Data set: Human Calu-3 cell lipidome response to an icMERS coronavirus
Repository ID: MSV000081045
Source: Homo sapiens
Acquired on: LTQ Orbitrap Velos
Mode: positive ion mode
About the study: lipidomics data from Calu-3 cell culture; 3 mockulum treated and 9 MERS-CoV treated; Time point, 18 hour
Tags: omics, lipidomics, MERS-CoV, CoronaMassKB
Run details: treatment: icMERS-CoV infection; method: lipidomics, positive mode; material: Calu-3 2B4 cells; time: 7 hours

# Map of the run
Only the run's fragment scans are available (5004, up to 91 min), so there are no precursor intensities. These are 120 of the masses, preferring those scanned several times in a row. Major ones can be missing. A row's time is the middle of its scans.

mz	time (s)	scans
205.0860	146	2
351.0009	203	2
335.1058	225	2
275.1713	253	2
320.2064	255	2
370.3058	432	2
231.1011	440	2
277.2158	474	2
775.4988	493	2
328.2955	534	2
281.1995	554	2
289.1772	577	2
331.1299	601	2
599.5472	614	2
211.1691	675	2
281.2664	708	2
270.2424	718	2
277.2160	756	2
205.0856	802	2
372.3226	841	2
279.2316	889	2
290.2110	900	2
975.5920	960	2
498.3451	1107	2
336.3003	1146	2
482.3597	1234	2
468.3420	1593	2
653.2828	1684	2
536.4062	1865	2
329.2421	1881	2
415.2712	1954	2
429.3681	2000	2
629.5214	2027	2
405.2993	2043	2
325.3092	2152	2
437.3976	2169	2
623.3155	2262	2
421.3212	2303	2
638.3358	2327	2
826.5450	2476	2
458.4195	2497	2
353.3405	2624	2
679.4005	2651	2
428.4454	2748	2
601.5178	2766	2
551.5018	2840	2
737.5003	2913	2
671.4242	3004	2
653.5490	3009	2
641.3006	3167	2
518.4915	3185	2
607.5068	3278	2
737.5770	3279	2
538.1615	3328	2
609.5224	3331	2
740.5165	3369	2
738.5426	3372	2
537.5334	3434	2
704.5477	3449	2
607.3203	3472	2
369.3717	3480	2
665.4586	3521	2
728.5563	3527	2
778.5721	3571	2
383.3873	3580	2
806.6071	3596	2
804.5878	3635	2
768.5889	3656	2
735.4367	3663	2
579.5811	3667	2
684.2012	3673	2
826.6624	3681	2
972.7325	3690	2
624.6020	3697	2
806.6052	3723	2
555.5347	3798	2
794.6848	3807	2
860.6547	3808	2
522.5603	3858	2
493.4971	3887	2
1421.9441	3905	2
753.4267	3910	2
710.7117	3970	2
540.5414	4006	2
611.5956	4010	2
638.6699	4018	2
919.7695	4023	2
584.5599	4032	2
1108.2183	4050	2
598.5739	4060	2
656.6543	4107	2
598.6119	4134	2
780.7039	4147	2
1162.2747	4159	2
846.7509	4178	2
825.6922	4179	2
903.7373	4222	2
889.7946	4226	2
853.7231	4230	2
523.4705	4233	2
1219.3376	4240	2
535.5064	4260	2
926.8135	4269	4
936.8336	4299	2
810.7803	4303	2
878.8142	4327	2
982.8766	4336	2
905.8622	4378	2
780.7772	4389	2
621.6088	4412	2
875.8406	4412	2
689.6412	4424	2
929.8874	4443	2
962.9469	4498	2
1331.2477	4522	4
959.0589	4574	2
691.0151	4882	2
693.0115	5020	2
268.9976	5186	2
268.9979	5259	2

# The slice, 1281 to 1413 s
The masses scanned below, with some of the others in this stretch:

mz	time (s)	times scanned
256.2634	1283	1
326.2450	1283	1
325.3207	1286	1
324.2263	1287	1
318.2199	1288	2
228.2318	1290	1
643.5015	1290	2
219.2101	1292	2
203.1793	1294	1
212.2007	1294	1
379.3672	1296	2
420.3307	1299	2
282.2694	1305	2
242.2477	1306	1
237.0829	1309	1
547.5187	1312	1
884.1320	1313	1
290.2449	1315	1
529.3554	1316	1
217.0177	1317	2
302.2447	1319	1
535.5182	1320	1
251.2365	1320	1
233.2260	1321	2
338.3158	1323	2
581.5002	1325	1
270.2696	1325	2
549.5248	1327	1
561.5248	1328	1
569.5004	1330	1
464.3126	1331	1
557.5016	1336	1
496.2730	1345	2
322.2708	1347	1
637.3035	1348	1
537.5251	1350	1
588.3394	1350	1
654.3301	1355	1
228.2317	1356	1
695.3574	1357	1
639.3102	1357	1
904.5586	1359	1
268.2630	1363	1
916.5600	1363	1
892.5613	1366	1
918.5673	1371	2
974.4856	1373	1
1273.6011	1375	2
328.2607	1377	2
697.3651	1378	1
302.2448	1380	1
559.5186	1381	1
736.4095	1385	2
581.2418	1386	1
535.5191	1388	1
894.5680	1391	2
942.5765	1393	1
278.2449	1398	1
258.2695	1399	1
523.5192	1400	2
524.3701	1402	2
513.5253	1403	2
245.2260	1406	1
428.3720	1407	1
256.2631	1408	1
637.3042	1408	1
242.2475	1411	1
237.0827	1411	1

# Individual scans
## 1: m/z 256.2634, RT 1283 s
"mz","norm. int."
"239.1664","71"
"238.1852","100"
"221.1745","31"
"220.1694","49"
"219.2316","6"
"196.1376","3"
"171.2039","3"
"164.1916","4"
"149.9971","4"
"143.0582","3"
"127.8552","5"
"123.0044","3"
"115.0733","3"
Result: Ion formula probably C16H34NO+. This scan alone may not settle the call. Much of the strong signal is not assigned to this ion.

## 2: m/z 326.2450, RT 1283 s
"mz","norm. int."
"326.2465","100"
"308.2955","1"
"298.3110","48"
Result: Ion formula probably C20H33NNaO+. This ion alone may not settle the call.

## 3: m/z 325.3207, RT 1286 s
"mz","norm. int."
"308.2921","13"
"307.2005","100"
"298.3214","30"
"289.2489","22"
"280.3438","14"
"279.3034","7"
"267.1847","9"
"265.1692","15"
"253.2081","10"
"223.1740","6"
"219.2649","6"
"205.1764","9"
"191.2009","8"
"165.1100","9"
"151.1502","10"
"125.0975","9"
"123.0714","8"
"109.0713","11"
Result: Ion formula probably C20H41N2O+. This scan alone may not settle the call. Much of the strong signal is not assigned to this ion.

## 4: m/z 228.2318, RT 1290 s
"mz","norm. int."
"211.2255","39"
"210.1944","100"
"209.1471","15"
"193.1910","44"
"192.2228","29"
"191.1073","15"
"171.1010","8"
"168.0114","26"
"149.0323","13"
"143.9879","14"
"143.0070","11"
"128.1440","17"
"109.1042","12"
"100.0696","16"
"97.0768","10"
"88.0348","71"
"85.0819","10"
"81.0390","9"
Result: Ion formula probably C14H30NO+. Much of the strong signal is not assigned to this ion.

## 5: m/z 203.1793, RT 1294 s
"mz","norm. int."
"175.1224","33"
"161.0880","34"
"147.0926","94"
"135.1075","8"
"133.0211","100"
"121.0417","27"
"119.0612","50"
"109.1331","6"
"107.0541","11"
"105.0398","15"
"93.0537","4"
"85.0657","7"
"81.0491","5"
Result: Ion formula probably C15H23+. This scan alone may not settle the call. Much of the strong signal is not assigned to this ion.

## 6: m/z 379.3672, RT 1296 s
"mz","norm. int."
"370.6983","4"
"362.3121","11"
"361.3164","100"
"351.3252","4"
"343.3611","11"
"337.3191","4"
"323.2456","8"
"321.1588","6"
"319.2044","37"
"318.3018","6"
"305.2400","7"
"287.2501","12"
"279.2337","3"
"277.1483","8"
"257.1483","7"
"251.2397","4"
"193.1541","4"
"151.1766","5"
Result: Ion formula probably C24H47N2O+. This scan alone may not settle the call. Much of the strong signal is not assigned to this ion.

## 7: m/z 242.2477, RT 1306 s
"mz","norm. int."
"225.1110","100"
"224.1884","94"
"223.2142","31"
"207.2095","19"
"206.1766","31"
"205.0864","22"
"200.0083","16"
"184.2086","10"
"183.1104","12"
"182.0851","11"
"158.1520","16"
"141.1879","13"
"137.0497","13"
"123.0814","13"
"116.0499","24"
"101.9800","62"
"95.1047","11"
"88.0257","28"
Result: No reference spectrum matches. No formula scored well.

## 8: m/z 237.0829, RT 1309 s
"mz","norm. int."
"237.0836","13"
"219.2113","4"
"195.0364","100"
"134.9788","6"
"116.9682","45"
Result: Likely inorganic or metal-containing ion.

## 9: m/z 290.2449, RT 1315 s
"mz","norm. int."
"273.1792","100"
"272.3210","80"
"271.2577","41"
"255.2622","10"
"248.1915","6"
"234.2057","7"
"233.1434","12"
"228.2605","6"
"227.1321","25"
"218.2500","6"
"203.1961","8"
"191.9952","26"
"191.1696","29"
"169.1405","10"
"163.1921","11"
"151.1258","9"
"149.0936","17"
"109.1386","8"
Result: Ion formula C17H33NNaO+; adduct and structure open. This ion alone may not settle the call. Much of the strong signal is not assigned to this ion.

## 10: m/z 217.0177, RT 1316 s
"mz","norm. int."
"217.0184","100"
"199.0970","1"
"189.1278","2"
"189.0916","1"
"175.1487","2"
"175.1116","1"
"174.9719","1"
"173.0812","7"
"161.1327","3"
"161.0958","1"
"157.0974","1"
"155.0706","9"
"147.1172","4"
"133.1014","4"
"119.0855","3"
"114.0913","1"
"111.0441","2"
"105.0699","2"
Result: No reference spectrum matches. No formula scored well. Neutral losses: C3H6 to 174.9719.

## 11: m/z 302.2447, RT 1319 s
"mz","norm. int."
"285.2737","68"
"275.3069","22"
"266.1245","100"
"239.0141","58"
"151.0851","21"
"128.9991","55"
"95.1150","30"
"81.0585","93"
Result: Ion formula C18H33NNaO+; adduct and structure open. This ion alone may not settle the call. Much of the strong signal is not assigned to this ion.

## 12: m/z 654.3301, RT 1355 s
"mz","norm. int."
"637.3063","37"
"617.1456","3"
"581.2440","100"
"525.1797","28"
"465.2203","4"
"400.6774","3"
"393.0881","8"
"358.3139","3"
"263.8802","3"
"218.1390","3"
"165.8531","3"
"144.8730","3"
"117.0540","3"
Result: Ion formula probably C33H54NO8P2+.
Annotated peaks:
637.3063 C33H51O8P2+ loss of NH3
581.2440 C29H43O8P2+ loss of C4H11N
525.1797 C25H35O8P2+ loss of C8H19N
393.0881 C15H23O8P2+
Possible structures for C33H50O8P2 [M+NH4]+ (probability):
33% CC(C)(C)c1ccc(OP2(=O)OCC3(CO2)COP(=O)(Oc2ccc(C(C)(C)C)cc2C(C)(C)C)OC3)c(C(C)(C)C)c1
67% none of these

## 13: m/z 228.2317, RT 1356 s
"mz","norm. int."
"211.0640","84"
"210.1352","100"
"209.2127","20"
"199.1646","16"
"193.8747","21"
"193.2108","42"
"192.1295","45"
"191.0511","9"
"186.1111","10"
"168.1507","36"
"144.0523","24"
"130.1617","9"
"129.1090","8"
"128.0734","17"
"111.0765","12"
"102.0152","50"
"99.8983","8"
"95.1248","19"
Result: Ion formula probably C14H30NO+. Much of the strong signal is not assigned to this ion.

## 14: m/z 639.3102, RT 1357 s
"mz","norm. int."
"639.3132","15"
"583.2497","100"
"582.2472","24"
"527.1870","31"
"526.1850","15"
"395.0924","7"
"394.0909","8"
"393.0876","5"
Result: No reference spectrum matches. Tentative formulas, best first: C31H47N2O12+ 0.08. Neutral losses: C4H8 to 583.2497.

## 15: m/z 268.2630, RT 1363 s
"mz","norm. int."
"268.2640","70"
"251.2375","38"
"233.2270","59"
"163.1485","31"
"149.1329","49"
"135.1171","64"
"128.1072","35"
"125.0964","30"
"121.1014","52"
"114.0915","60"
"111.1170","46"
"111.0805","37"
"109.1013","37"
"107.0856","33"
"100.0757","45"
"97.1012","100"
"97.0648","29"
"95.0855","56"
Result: Probably FA 17:1 amide, C17H33NO, as [M+H]+.
Annotated peaks:
268.2640 C17H34NO+ precursor
251.2375 C17H31O+ loss of NH3
233.2270 C17H29+ loss of H2O + NH3
135.1171 C10H15+
128.1072 C7H14NO+ loss of C10H20
125.0964 C8H13O+ loss of C9H21N
121.1014 C9H13+
114.0915 C6H12NO+ loss of C11H22
111.1170 C8H15+ loss of C9H19NO
111.0805 C7H11O+ loss of C10H23N
109.1013 C8H13+ loss of C9H21NO
107.0856 C8H11+
100.0757 C5H10NO+ loss of C12H24
97.1012 C7H13+ loss of C10H21NO
97.0648 C6H9O+ loss of C11H25N
95.0855 C7H11+ loss of C10H23NO

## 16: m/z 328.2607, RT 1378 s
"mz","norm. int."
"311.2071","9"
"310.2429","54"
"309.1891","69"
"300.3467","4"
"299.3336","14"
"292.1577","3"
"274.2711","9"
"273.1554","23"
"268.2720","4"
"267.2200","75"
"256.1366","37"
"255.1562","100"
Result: Ion formula C20H35NNaO+; adduct and structure open. This ion alone may not settle the call. Much of the strong signal is not assigned to this ion.

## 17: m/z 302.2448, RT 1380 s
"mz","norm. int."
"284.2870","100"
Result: Ion formula C18H33NNaO+; adduct and structure open. This ion alone may not settle the call. Much of the strong signal is not assigned to this ion.

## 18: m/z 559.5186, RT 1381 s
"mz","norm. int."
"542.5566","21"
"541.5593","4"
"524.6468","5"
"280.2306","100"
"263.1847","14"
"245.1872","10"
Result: Ion formula probably C36H67N2O2+. This ion alone may not settle the call. Much of the strong signal is not assigned to this ion.

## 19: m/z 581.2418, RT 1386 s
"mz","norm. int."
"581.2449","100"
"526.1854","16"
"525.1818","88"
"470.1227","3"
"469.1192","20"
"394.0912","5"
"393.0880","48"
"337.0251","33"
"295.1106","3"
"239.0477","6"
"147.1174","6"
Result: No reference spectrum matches. No formula scored well. Neutral losses: C4H8 to 525.1818. Small ions: 147.1174 C11H15+.

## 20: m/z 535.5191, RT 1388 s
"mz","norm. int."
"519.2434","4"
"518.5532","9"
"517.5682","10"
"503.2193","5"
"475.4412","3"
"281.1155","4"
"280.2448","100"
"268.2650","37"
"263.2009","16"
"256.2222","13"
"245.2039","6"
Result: Ion formula probably C34H67N2O2+. This ion alone may not settle the call. Much of the strong signal is not assigned to this ion.

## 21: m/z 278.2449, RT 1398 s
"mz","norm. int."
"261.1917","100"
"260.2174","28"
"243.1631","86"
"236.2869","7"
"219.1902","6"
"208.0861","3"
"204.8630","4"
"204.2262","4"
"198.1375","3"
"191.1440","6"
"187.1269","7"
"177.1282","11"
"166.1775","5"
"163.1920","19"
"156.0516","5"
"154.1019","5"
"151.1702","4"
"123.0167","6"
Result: Ion formula probably C16H33NNaO+. This ion alone may not settle the call. Much of the strong signal is not assigned to this ion.

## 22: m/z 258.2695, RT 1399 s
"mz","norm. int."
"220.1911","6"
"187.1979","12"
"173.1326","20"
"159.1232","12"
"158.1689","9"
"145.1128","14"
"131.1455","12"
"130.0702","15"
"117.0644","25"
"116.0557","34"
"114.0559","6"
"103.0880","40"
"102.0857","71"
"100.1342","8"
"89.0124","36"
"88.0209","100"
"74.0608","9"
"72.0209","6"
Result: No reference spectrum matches. No formula scored well.

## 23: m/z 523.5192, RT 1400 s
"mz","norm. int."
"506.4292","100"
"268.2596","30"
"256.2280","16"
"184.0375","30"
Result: Ion formula probably C33H67N2O2+. This scan alone may not settle the call. Much of the strong signal is not assigned to this ion.

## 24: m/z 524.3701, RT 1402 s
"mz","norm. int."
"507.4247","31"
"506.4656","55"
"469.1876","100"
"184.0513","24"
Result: Ion formula C26H55NO7P+; adduct and structure open. This scan alone may not settle the call. Much of the strong signal is not assigned to this ion.

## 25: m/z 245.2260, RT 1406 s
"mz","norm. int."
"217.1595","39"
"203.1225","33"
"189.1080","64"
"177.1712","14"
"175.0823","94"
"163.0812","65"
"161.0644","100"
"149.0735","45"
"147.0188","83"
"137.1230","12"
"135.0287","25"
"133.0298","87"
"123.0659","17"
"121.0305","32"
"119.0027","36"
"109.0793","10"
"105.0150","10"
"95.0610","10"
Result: Ion formula C18H29+; adduct and structure open. This scan alone may not settle the call. Much of the strong signal is not assigned to this ion.

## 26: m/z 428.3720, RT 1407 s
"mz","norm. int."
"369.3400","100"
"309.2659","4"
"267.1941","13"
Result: Ion formula probably C25H50NO4+. This scan alone may not settle the call.

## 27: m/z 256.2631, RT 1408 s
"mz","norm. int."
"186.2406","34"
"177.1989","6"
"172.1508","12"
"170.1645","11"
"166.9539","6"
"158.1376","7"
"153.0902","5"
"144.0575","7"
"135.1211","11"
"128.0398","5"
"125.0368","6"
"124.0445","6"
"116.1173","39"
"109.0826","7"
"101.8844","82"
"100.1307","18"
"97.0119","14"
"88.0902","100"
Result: Ion formula probably C16H34NO+. This scan alone may not settle the call. Much of the strong signal is not assigned to this ion.

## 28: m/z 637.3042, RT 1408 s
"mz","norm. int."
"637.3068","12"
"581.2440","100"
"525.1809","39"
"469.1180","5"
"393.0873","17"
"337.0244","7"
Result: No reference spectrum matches. Tentative formulas, best first: C29H49O15+ 0.81. The first would be C29H48O15 as [M+H]+. If C29H49O15+: assigned product ions: 581.2440 C25H41O15+, 525.1809 C21H33O15+, 469.1180 C17H25O15+, 393.0873 C11H21O15+. Neutral losses: C4H8 to 581.2440.

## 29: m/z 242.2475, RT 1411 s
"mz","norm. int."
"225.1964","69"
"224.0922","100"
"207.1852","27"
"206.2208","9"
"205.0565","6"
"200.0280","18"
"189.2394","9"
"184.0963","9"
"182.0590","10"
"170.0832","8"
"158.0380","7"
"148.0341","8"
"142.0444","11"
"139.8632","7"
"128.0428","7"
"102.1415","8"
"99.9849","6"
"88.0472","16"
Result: Ion formula probably C15H32NO+. This scan alone may not settle the call. Much of the strong signal is not assigned to this ion.

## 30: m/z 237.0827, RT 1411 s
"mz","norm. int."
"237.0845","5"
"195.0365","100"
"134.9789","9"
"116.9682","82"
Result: Likely inorganic or metal-containing ion.

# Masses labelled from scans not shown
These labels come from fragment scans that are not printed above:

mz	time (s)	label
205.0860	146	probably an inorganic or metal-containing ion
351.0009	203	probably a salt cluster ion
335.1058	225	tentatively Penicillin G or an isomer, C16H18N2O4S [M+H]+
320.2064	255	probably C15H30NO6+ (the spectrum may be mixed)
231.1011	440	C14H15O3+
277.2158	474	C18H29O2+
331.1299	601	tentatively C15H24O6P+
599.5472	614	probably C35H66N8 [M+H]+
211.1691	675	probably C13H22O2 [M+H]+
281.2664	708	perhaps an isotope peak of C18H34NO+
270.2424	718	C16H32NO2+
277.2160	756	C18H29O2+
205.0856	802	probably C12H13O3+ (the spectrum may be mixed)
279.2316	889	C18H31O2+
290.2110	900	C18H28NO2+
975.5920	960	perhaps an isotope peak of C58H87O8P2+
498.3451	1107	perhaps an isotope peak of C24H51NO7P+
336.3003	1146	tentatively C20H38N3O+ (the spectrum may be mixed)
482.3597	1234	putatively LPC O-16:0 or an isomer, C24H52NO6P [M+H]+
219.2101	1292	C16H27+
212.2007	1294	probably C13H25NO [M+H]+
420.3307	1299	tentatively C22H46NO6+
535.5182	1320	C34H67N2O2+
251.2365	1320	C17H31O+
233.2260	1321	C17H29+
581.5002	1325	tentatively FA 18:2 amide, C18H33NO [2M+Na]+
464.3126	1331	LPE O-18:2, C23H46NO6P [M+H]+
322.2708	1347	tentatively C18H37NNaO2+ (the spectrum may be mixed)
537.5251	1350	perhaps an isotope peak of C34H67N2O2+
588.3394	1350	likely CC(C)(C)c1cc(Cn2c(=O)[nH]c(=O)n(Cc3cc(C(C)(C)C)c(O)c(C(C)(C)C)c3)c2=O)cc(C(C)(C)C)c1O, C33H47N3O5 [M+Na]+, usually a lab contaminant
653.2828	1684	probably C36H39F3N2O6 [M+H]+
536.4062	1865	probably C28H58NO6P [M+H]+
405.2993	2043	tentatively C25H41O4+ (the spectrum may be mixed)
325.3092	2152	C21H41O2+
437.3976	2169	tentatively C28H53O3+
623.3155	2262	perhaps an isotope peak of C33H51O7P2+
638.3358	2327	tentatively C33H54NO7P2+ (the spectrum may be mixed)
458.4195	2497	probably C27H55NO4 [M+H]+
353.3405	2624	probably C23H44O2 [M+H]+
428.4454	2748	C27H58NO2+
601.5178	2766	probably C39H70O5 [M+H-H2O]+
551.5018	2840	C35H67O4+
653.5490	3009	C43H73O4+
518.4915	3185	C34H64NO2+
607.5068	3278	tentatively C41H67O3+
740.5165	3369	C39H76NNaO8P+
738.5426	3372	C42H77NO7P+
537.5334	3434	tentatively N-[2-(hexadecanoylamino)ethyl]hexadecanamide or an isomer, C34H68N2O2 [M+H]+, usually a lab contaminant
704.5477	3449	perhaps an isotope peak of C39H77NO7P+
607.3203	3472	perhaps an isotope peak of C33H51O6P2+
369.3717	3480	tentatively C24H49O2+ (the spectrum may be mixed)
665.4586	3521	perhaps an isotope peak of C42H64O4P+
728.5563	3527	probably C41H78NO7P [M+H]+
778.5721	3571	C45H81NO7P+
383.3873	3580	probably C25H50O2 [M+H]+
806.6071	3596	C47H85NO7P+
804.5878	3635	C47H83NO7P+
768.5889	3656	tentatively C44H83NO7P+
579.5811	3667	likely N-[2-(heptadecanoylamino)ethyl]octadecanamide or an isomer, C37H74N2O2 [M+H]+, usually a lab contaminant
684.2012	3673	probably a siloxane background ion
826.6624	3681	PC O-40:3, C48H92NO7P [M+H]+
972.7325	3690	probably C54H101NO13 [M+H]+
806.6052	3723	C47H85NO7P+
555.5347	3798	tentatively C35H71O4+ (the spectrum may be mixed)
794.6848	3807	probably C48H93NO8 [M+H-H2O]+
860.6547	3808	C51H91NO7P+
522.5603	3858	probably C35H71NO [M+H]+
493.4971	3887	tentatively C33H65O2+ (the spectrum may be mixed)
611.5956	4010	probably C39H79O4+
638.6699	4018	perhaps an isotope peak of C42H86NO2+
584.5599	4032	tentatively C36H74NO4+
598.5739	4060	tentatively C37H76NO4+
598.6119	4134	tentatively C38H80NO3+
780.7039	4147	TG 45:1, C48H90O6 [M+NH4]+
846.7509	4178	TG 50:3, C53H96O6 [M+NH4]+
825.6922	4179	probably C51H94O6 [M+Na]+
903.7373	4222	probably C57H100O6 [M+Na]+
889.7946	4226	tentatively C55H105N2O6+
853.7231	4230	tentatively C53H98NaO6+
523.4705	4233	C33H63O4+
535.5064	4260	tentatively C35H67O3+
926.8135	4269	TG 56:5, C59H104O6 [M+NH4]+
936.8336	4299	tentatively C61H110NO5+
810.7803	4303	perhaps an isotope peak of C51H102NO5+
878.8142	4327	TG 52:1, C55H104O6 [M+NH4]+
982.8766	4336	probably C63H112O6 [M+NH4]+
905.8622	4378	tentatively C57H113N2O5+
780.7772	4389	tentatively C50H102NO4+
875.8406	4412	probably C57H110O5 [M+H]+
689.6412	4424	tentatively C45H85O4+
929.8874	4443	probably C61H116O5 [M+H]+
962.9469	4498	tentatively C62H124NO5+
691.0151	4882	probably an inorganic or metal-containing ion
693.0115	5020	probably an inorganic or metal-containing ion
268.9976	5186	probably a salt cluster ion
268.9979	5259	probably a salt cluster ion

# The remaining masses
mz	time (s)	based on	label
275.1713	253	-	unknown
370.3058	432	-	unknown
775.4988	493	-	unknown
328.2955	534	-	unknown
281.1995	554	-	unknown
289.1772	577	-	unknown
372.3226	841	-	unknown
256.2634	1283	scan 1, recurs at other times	tentatively C16H34NO+ (the spectrum may be mixed) (perhaps background, or a peak's tail)
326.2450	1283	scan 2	tentatively C20H33NNaO+
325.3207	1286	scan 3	tentatively C20H41N2O+ (the spectrum may be mixed)
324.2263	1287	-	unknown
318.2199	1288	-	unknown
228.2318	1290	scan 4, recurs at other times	tentatively C14H30NO+ (the spectrum may be mixed) (perhaps background, or a peak's tail)
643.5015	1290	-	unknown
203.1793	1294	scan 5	tentatively C15H23+ (the spectrum may be mixed)
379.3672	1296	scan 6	tentatively C24H47N2O+ (the spectrum may be mixed)
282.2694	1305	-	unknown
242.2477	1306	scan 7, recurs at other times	unknown (perhaps background, or a peak's tail)
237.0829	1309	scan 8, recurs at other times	probably an inorganic or metal-containing ion (perhaps background, or a peak's tail)
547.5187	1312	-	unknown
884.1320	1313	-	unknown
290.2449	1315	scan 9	probably C17H33NNaO+ (the spectrum may be mixed)
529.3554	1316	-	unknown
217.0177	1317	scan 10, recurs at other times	unknown (perhaps background, or a peak's tail)
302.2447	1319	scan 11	probably C18H33NNaO+ (the spectrum may be mixed)
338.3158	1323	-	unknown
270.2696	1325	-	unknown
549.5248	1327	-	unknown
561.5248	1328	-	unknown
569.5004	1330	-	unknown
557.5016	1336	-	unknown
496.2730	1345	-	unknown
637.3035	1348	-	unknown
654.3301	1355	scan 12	tentatively C33H54NO8P2+
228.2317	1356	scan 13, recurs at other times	tentatively C14H30NO+ (the spectrum may be mixed) (perhaps background, or a peak's tail)
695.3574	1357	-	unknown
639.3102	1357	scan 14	unknown
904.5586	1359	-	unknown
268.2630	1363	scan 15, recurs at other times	likely FA 17:1 amide, C17H33NO [M+H]+, usually a lab contaminant (perhaps background, or a peak's tail)
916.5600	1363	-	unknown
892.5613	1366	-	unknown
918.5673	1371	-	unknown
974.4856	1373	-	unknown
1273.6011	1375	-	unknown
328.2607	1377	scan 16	probably C20H35NNaO+ (the spectrum may be mixed)
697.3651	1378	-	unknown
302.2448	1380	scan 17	probably C18H33NNaO+ (the spectrum may be mixed)
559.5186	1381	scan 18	tentatively C36H67N2O2+ (the spectrum may be mixed)
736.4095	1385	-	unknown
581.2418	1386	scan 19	unknown
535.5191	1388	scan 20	tentatively C34H67N2O2+ (the spectrum may be mixed)
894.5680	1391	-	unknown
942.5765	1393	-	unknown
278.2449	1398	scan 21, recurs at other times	tentatively C16H33NNaO+ (the spectrum may be mixed) (perhaps background, or a peak's tail)
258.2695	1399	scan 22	unknown
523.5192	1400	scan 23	tentatively C33H67N2O2+ (the spectrum may be mixed)
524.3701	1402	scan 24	probably C26H55NO7P+ (the spectrum may be mixed)
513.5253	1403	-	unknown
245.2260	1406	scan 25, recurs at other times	probably C18H29+ (the spectrum may be mixed) (perhaps background, or a peak's tail)
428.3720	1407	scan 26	tentatively C25H50NO4+
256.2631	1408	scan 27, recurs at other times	tentatively C16H34NO+ (the spectrum may be mixed) (perhaps background, or a peak's tail)
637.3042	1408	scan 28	unknown
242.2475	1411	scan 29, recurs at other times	tentatively C15H32NO+ (the spectrum may be mixed) (perhaps background, or a peak's tail)
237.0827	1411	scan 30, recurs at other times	probably an inorganic or metal-containing ion (perhaps background, or a peak's tail)
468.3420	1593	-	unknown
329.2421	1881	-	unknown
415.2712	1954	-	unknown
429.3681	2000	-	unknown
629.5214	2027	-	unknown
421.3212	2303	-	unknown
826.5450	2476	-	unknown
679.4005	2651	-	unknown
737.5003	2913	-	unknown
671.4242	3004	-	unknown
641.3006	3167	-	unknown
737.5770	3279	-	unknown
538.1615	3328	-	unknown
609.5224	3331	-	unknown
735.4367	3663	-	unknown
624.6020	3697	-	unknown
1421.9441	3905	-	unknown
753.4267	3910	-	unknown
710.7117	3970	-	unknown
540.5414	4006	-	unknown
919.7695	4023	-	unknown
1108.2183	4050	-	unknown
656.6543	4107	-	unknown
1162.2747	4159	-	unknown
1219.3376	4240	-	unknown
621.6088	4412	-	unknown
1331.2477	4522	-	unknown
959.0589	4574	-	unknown